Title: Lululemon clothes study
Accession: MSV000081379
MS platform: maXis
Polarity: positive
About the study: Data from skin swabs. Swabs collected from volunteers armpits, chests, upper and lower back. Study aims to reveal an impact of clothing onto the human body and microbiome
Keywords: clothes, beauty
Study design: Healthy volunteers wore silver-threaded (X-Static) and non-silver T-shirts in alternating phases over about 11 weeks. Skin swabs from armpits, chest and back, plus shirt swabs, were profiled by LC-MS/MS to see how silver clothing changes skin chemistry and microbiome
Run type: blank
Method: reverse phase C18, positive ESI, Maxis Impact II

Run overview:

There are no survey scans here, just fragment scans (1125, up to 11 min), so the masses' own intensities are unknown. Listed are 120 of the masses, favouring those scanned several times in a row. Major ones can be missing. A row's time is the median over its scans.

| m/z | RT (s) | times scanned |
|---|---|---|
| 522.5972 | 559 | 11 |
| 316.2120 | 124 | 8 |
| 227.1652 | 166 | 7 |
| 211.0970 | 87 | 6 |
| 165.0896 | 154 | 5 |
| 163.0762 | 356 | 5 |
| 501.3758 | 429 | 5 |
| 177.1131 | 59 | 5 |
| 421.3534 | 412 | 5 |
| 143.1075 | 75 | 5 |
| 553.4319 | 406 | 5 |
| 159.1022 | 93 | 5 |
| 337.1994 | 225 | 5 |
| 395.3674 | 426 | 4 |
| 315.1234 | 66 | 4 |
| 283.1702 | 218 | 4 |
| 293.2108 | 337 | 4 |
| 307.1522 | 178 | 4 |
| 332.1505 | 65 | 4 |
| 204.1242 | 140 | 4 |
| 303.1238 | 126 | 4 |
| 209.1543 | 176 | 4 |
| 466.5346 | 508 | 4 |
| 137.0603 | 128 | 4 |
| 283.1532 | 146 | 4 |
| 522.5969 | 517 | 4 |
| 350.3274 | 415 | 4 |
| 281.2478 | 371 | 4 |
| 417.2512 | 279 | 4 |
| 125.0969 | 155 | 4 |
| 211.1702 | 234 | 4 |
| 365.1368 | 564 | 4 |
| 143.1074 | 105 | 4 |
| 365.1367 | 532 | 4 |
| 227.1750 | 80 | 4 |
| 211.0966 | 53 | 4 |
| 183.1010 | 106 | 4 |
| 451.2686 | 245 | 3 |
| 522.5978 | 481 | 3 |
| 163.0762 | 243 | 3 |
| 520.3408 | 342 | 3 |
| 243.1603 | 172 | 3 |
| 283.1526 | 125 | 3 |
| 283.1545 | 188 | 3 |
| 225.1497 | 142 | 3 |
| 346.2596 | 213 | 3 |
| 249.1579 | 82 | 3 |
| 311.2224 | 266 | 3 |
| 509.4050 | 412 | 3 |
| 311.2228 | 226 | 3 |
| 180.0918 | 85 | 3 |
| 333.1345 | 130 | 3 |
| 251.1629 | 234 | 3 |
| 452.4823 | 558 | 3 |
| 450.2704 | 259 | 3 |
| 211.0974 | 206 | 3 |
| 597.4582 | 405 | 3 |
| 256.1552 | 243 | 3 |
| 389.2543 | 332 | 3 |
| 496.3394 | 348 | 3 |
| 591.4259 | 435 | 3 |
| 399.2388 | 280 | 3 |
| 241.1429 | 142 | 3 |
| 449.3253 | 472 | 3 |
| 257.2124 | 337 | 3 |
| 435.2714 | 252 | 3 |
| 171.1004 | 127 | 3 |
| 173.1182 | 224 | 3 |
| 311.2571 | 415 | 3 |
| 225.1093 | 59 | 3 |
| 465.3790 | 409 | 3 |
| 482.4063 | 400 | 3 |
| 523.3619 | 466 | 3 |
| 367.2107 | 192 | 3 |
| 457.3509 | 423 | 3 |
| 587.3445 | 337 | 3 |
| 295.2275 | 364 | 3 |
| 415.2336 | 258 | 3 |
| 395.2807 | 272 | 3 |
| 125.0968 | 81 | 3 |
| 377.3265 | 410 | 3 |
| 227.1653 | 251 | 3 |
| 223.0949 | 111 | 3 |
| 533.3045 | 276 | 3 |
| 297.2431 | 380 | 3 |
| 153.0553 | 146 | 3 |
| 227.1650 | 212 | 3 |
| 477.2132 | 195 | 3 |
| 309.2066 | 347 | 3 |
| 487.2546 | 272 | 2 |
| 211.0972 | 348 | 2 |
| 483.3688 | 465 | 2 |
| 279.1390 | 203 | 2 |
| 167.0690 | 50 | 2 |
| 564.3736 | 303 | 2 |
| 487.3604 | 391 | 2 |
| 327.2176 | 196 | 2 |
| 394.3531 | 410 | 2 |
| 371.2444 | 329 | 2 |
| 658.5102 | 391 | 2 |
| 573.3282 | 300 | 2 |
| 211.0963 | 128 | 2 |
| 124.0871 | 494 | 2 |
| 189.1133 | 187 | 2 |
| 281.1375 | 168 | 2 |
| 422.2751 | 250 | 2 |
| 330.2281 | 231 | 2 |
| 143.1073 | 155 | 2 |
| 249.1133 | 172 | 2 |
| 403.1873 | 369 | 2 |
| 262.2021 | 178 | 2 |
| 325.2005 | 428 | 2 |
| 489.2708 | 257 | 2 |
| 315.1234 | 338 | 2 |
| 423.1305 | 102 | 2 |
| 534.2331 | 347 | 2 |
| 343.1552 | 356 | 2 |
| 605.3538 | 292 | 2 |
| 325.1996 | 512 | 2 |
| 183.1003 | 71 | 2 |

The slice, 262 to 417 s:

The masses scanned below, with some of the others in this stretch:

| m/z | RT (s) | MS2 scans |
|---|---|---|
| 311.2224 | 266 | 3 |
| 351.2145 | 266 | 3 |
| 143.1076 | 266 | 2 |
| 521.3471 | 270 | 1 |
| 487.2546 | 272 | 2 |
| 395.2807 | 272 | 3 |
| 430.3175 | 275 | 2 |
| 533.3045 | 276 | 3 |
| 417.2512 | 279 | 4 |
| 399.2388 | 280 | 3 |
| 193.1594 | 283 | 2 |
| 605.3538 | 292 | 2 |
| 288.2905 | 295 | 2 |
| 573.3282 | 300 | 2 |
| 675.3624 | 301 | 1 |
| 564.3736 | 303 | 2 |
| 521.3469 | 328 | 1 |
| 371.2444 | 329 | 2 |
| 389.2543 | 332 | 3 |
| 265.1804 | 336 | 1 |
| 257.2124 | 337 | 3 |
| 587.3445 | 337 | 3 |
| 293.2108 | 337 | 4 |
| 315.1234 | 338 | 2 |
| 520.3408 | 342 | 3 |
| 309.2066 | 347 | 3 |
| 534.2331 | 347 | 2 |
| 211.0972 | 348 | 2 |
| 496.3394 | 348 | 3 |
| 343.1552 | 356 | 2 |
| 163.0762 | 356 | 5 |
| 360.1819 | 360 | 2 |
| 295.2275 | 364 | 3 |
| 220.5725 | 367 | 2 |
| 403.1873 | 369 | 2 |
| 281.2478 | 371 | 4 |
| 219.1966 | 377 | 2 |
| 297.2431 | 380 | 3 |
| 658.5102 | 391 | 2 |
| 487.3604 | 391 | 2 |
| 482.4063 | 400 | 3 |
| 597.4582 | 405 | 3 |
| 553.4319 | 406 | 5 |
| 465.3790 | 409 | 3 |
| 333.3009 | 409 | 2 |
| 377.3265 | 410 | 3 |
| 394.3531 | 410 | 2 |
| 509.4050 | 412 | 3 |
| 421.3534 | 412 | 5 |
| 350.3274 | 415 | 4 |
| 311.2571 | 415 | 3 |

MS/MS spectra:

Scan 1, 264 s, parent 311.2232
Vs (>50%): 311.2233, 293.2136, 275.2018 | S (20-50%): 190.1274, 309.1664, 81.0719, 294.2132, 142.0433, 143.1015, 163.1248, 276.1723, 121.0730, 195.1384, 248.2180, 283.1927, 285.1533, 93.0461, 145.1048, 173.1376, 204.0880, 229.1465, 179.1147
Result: Tentative composition C18H31O4+. This scan alone may not settle the call. Some main peaks are unassigned, so the spectrum may be mixed.

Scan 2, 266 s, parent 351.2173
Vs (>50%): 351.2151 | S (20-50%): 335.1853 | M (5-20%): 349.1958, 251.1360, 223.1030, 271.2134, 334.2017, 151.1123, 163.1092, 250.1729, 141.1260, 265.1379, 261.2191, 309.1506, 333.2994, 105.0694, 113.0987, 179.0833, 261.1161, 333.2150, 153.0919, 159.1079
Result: Tentative composition C20H31O5+. This scan alone may not settle the call.

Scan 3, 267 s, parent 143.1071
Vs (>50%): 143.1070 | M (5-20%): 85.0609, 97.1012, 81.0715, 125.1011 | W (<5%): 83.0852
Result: Likely formula C8H14O2 ([M+H]+, ion C8H15O2+).
Ranked candidates for C8H14O2 [M+H]+: 2-(2,2,3-trimethylcyclopropyl)acetic acid, CC1C(CC(=O)O)C1(C)C, p=0.25 | CCCC1CCCC(=O)O1, p=0.15 | 5-methyl-6-oxoheptanal, CC(=O)C(C)CCCC=O, p=0.12 | gamma-Octanolactone, CCCCC1CCC(=O)O1, p=0.06 | not listed, p=0.42
Annotated peaks: 143.1070 = C8H15O2+ (precursor) | 97.1012 = C7H13+ (CH2O2 lost) | 83.0852 = C6H11+ (C2H4O2 lost) | 81.0715 = C6H9+ (C2H6O2 lost)

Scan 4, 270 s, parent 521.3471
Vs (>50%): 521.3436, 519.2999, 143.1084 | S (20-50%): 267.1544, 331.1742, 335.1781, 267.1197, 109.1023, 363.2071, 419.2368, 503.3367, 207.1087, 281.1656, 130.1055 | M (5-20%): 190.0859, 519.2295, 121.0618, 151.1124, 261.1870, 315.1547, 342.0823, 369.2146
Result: Precursor loses H2O to 503.3367. Low-mass fragments fit 143.1084 C8H15O2+, 109.1023 C8H13+.

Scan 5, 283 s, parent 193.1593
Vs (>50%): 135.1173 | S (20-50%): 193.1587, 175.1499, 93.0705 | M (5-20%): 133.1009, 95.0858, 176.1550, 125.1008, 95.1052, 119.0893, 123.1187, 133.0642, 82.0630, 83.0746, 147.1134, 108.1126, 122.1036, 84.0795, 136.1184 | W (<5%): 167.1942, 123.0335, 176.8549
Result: Likely formula C13H20O ([M+H]+, ion C13H21O+).
Ranked candidates for C13H20O [M+H]+: 1-(3-methyl-6-prop-1-en-2-ylcyclohex-2-en-1-yl)propan-2-one, C=C(C)C1CCC(C)=CC1CC(C)=O, p=0.16 | CC(=O)CCC1=C(C)C=CCC1(C)C, p=0.07 | 4-(6,6-dimethyl-2-bicyclo[3.1.1]hept-2-enyl)butan-2-one, CC(=O)CCC1=CCC2CC1C2(C)C, p=0.04 | not listed, p=0.73
Annotated peaks: 193.1587 = C13H21O+ (precursor) | 175.1499 = C13H19+ (H2O lost) | 135.1173 = C10H15+ (C3H6O lost) | 133.1009 = C10H13+ (C3H8O lost) | 123.1187 = C9H15+ (C4H6O lost) | 95.0858 = C7H11+ (C6H10O lost) | 93.0705 = C7H9+ (C6H12O lost)

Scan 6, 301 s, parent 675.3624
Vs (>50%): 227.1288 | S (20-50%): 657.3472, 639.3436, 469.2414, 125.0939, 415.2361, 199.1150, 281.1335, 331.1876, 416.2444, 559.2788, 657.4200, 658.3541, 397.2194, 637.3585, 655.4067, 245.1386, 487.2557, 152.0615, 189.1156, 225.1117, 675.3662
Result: Precursor loses H2O to 657.3472, 2 H2O to 639.3436.

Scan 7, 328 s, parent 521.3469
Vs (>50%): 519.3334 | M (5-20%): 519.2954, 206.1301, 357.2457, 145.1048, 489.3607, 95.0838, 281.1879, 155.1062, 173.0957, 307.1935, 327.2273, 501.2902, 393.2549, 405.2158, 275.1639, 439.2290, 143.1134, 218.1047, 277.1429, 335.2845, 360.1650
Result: Tentative composition C30H49O7+.

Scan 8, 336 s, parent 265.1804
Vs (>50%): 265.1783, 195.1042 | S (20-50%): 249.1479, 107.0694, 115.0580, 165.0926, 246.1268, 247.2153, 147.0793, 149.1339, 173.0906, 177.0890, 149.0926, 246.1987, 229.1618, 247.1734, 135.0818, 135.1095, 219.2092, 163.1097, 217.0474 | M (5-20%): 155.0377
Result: Tentative composition C16H25O3+.

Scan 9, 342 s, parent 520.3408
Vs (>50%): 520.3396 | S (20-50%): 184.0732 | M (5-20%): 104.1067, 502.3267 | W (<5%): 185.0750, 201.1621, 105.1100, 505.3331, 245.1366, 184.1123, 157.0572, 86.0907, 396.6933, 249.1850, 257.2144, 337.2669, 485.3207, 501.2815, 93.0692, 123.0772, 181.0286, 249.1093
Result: [M+H]+ of LPC 18:2, C26H50NO7P (rule-based lipid annotation).
Annotated peaks: 520.3396 = C26H51NO7P+ (precursor) | 502.3267 = C26H49NO6P+ (H2O lost) | 249.1850 = C16H25O2+ | 201.1621 = C15H21+ | 184.1123 = C13H14N+ | 184.0732 = C5H15NO4P+ | 104.1067 = C5H14NO+ | 93.0692 = C7H9+

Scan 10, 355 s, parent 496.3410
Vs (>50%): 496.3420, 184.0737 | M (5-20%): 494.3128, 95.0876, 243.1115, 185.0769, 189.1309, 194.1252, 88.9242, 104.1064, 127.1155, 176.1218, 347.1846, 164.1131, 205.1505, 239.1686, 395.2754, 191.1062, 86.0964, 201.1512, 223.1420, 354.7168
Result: Level 3: LPC 16:0 | C24H50NO7P | [M+H]+.
Annotated peaks: 496.3420 = C24H51NO7P+ (precursor) | 191.1062 = C12H15O2+ | 104.1064 = C5H14NO+ | 86.0964 = C5H12N+

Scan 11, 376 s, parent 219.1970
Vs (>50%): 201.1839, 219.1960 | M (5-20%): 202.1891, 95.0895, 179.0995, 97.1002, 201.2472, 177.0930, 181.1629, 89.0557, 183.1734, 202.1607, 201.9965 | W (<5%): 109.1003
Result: Tentative composition C12H27O3+. This scan alone may not settle the call.
Ranked candidates for C12H26O3 [M+H]+: 8,8-Dimethoxy-2,6-dimethyl-2-octanol, COC(CC(C)CCCC(C)(C)O)OC, p=0.20 | not listed, p=0.80
Annotated peaks: 219.1960 = C12H27O3+ (precursor) | 201.1839 = C12H25O2+ (H2O lost) | 183.1734 = C12H23O+ (2 H2O lost) | 109.1003 = C8H13+ | 97.1002 = C7H13+

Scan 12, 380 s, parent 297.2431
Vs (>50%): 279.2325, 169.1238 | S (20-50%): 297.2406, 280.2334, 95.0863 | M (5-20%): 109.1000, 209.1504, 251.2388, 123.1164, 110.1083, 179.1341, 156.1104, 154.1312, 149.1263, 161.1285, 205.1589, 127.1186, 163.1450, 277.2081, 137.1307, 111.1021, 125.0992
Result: Composition C18H33O3+; not identified further.
Annotated peaks: 297.2406 = C18H33O3+ (precursor) | 279.2325 = C18H31O2+ (H2O lost) | 251.2388 = C17H31O+ (CH2O2 lost) | 169.1238 = C10H17O2+ (C8H16O lost) | 137.1307 = C10H17+ (C8H16O3 lost) | 123.1164 = C9H15+ (C9H18O3 lost) | 109.1000 = C8H13+ (C10H20O3 lost) | 95.0863 = C7H11+

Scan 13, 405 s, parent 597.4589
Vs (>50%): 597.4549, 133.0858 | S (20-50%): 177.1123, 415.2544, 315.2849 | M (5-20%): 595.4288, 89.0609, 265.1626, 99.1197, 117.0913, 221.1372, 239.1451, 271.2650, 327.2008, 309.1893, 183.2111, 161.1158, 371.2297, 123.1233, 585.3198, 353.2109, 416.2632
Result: Likely formula C31H64O10 ([M+H]+, ion C31H65O10+).
Ranked candidates for C31H64O10 [M+H]+: CCCCCCCCCCCCCOCCOCCOCCOCCOCCOCCOCCOCCOCCO, p=0.16 | CC(C)CCCCCCCCCCOCCOCCOCCOCCOCCOCCOCCOCCOCCO, p=0.05 | not listed, p=0.79
Annotated peaks: 597.4549 = C31H65O10+ (precursor) | 415.2544 = C18H39O10+ (C13H26 lost) | 371.2297 = C16H35O9+ | 327.2008 = C14H31O8+ | 309.1893 = C14H29O7+ | 271.2650 = C17H35O2+ | 265.1626 = C12H25O6+ | 239.1451 = C17H19O+ | 221.1372 = C10H21O5+ | 183.2111 = C13H27+ | 177.1123 = C8H17O4+ | 161.1158 = C8H17O3+ | 133.0858 = C6H13O3+ | 117.0913 = C6H13O2+ | 89.0609 = C4H9O2+

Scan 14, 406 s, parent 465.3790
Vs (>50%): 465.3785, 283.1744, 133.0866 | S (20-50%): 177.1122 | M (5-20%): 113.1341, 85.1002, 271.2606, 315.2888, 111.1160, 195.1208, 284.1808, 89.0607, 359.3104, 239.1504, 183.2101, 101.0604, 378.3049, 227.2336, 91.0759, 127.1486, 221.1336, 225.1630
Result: Likely formula C25H52O7 ([M+H]+, ion C25H53O7+).
Ranked candidates for C25H52O7 [M+H]+: CCCCCCCCCCCCCOCCOCCOCCOCCOCCOCCO, p=0.34 | CC(C)CCCCCCCCCCOCCOCCOCCOCCOCCOCCO, p=0.13 | not listed, p=0.53
Annotated peaks: 465.3785 = C25H53O7+ (precursor) | 315.2888 = C19H39O3+ (C6H14O4 lost) | 283.1744 = C12H27O7+ (C13H26 lost) | 271.2606 = C17H35O2+ (C8H18O5 lost) | 239.1504 = C10H23O6+ | 225.1630 = C17H21+ | 195.1208 = C8H19O5+ | 183.2101 = C13H27+ | 127.1486 = C9H19+ | 113.1341 = C8H17+ | 111.1160 = C8H15+ | 101.0604 = C5H9O2+ | 91.0759 = C4H11O2+ | 85.1002 = C6H13+

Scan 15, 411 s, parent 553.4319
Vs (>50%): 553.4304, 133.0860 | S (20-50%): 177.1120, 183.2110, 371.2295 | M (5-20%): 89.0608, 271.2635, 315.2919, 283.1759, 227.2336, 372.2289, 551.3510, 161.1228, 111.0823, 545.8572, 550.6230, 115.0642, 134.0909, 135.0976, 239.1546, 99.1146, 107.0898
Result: Likely formula C29H60O9 ([M+H]+, ion C29H61O9+). Likely class: Organooxygen compounds. This scan alone may not settle the call.
Ranked candidates for C29H60O9 [M+H]+: CCCCCCCCCCCCCOCCOCCOCCOCCOCCOCCOCCOCCO, p=0.32 | CC(C)CCCCCCCCCCOCCOCCOCCOCCOCCOCCOCCOCCO, p=0.04 | not listed, p=0.64
Annotated peaks: 553.4304 = C29H61O9+ (precursor) | 371.2295 = C16H35O9+ (C13H26 lost) | 315.2919 = C19H39O3+ | 283.1759 = C12H27O7+ | 271.2635 = C17H35O2+ | 183.2110 = C13H27+ | 177.1120 = C8H17O4+ | 133.0860 = C6H13O3+ | 111.0823 = C7H11O+ | 89.0608 = C4H9O2+

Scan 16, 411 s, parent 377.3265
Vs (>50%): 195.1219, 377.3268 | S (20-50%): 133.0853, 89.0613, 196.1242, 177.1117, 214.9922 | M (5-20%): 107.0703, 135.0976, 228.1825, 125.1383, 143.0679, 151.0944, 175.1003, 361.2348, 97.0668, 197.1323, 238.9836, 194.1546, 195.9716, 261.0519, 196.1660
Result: Tentative composition C21H45O5+. This scan alone may not settle the call.

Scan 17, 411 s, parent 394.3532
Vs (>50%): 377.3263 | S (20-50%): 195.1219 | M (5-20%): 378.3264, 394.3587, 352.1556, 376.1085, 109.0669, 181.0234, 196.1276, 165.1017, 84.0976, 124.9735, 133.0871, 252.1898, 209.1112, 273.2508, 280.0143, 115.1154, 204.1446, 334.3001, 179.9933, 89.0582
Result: Likely formula C21H44O5 ([M+NH4]+, ion C21H48NO5+). This scan alone may not settle the call.
Ranked candidates for C21H44O5 [M+NH4]+: 2-[2-[2-(2-tridecoxyethoxy)ethoxy]ethoxy]ethanol, CCCCCCCCCCCCCOCCOCCOCCOCCO, p=0.21 | 2-[2-[2-[2-(11-methyldodecoxy)ethoxy]ethoxy]ethoxy]ethanol, CC(C)CCCCCCCCCCOCCOCCOCCOCCO, p=0.09 | CCCCCCCCCC(C)CCOCCOCCOCCOCCO (in silico), p=0.03 | not listed, p=0.67
Annotated peaks: 377.3263 = C21H45O5+ (NH3 lost) | 195.1219 = C8H19O5+ (C13H29N lost)

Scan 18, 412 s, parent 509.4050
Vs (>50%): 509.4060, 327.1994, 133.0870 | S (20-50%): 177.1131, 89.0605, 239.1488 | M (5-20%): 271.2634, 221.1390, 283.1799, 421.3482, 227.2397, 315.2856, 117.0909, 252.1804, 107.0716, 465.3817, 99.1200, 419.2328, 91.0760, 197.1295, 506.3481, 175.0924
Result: Tentative composition C27H57O8+.
Ranked candidates for C27H56O8 [M+H]+: CCCCCCCCCCCCCOCCOCCOCCOCCOCCOCCOCCO, p=0.05 | CCCCCCCCCCCCC(COCCOCCOCCOCCOCCOCCO)OC, p=0.04 | CC(C)CCCCCCCCCCOCCOCCOCCOCCOCCOCCOCCO, p=0.03 | not listed, p=0.88
Annotated peaks: 509.4060 = C27H57O8+ (precursor) | 465.3817 = C25H53O7+ (C2H4O lost) | 421.3482 = C23H49O6+ (C4H8O2 lost) | 327.1994 = C14H31O8+ (C13H26 lost) | 271.2634 = C17H35O2+ | 239.1488 = C10H23O6+ | 227.2397 = C15H31O+ | 117.0909 = C6H13O2+ | 107.0716 = C4H11O3+ | 91.0760 = C4H11O2+

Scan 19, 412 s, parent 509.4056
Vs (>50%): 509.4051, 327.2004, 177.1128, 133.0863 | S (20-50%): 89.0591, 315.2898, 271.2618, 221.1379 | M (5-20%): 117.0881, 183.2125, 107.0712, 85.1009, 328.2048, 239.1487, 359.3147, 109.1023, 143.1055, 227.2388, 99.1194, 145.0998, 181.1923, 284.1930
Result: Likely formula C27H56O8 ([M+H]+, ion C27H57O8+).
Ranked candidates for C27H56O8 [M+H]+: CCCCCCCCCCCCCOCCOCCOCCOCCOCCOCCOCCO, p=0.27 | CC(C)CCCCCCCCCCOCCOCCOCCOCCOCCOCCOCCO, p=0.11 | not listed, p=0.62
Annotated peaks: 509.4051 = C27H57O8+ (precursor) | 359.3147 = C21H43O4+ (C6H14O4 lost) | 327.2004 = C14H31O8+ (C13H26 lost) | 315.2898 = C19H39O3+ (C8H18O5 lost) | 271.2618 = C17H35O2+ | 239.1487 = C10H23O6+ | 227.2388 = C15H31O+ | 183.2125 = C13H27+ | 145.0998 = C11H13+ | 143.1055 = C8H15O2+ | 109.1023 = C8H13+ | 107.0712 = C4H11O3+ | 85.1009 = C6H13+

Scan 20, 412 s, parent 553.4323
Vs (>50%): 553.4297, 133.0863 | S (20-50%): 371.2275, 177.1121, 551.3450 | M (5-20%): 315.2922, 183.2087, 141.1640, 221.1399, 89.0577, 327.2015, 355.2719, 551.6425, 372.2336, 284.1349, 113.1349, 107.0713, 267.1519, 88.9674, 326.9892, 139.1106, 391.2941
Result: Composition C29H61O9+; not identified further. This scan alone may not settle the call.

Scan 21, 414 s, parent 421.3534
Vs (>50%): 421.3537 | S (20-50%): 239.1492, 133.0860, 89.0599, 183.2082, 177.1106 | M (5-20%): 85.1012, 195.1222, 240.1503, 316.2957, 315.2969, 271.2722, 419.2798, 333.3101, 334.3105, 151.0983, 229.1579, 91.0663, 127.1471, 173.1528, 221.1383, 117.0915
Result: Likely formula C23H48O6 ([M+H]+, ion C23H49O6+).

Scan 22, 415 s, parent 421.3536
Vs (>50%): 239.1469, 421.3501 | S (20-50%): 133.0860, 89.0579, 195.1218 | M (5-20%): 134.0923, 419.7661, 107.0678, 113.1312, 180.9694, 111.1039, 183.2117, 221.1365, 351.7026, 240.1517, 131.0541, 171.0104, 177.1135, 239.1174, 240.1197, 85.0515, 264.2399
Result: Likely formula C23H48O6 ([M+H]+, ion C23H49O6+). This scan alone may not settle the call.
Ranked candidates for C23H48O6 [M+H]+: 2-[2-[2-[2-(2-tridecoxyethoxy)ethoxy]ethoxy]ethoxy]ethanol, CCCCCCCCCCCCCOCCOCCOCCOCCOCCO, p=0.28 | CCCCCCCOCCOCCOCCOCCOCCOCCCCCC, p=0.07 | CCCCCCCCOCCOCCOCCOCCOCCOCCCCC, p=0.06 | CCCCCCCC(CCCCC)OCCOCCOCCOCCOCCO, p=0.04 | not listed, p=0.55
Annotated peaks: 421.3501 = C23H49O6+ (precursor) | 239.1469 = C10H23O6+ (C13H26 lost) | 195.1218 = C8H19O5+ | 183.2117 = C13H27+ | 113.1312 = C8H17+

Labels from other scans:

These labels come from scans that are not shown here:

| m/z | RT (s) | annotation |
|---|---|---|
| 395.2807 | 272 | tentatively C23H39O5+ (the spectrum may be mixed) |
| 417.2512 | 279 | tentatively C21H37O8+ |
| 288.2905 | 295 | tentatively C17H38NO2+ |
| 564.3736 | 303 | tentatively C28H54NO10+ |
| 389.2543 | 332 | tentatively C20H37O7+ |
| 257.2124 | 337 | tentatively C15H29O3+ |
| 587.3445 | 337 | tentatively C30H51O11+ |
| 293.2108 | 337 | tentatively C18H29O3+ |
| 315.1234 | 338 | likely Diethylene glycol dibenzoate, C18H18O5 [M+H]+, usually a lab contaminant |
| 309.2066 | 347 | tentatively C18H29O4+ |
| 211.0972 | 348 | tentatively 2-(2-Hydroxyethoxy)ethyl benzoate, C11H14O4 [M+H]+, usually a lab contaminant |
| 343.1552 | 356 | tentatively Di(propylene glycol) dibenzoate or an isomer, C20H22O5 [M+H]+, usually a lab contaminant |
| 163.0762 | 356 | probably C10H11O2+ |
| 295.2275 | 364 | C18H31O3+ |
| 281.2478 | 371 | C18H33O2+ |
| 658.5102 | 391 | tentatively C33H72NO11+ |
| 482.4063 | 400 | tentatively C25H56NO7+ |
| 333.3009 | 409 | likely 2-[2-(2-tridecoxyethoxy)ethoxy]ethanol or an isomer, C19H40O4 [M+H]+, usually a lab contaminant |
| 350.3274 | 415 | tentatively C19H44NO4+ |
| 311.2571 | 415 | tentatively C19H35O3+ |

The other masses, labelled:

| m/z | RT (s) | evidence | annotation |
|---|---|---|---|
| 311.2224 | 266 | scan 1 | tentatively C18H31O4+ (the spectrum may be mixed) |
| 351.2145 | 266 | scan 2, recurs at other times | tentatively C20H31O5+ (perhaps background, or a peak's tail) |
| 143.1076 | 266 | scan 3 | probably C8H14O2 [M+H]+ |
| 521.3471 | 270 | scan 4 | unassigned |
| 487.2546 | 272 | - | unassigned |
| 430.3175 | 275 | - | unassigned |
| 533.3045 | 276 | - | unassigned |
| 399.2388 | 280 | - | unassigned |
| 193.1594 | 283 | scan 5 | probably C13H20O [M+H]+ |
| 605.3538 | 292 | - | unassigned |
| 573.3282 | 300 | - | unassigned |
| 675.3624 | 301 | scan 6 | unassigned |
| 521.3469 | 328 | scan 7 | tentatively C30H49O7+ |
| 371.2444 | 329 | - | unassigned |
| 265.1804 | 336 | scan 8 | tentatively C16H25O3+ |
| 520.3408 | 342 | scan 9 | LPC 18:2, C26H50NO7P [M+H]+ |
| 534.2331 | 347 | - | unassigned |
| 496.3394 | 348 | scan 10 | LPC 16:0, C24H50NO7P [M+H]+ |
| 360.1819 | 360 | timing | probably [M+NH4]+ of the molecule that gives 343.1552 (tentatively Di(propylene glycol) dibenzoate or an isomer), usually a lab contaminant |
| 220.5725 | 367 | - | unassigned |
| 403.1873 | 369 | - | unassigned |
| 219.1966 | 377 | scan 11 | tentatively C12H27O3+ |
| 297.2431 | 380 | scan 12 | C18H33O3+ |
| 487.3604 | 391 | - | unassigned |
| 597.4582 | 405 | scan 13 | probably C31H64O10 [M+H]+, in a PEG-type series, so probably a contaminant |
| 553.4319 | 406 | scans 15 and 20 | probably C29H60O9 [M+H]+, in a PEG-type series, so probably a contaminant |
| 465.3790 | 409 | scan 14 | probably C25H52O7 [M+H]+, in a PEG-type series, so probably a contaminant |
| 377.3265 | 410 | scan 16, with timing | probably [M+H]+ of the molecule that gives 394.3531 (C21H44O5) |
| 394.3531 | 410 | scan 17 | probably C21H44O5 [M+NH4]+ |
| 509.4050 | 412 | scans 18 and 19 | probably C27H56O8 [M+H]+, in a PEG-type series, so probably a contaminant |
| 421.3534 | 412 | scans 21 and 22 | probably C23H48O6 [M+H]+, in a PEG-type series, so probably a contaminant |

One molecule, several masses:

- At 356 s, 2 masses probably come from one molecule, tentatively Di(propylene glycol) dibenzoate or an isomer (C20H22O5), usually a lab contaminant: 343.1552 [M+H]+ and 360.1819 [M+NH4]+.
- At 410 s, 2 masses probably come from one molecule, C21H44O5: 394.3531 [M+NH4]+ and 377.3265 [M+H]+.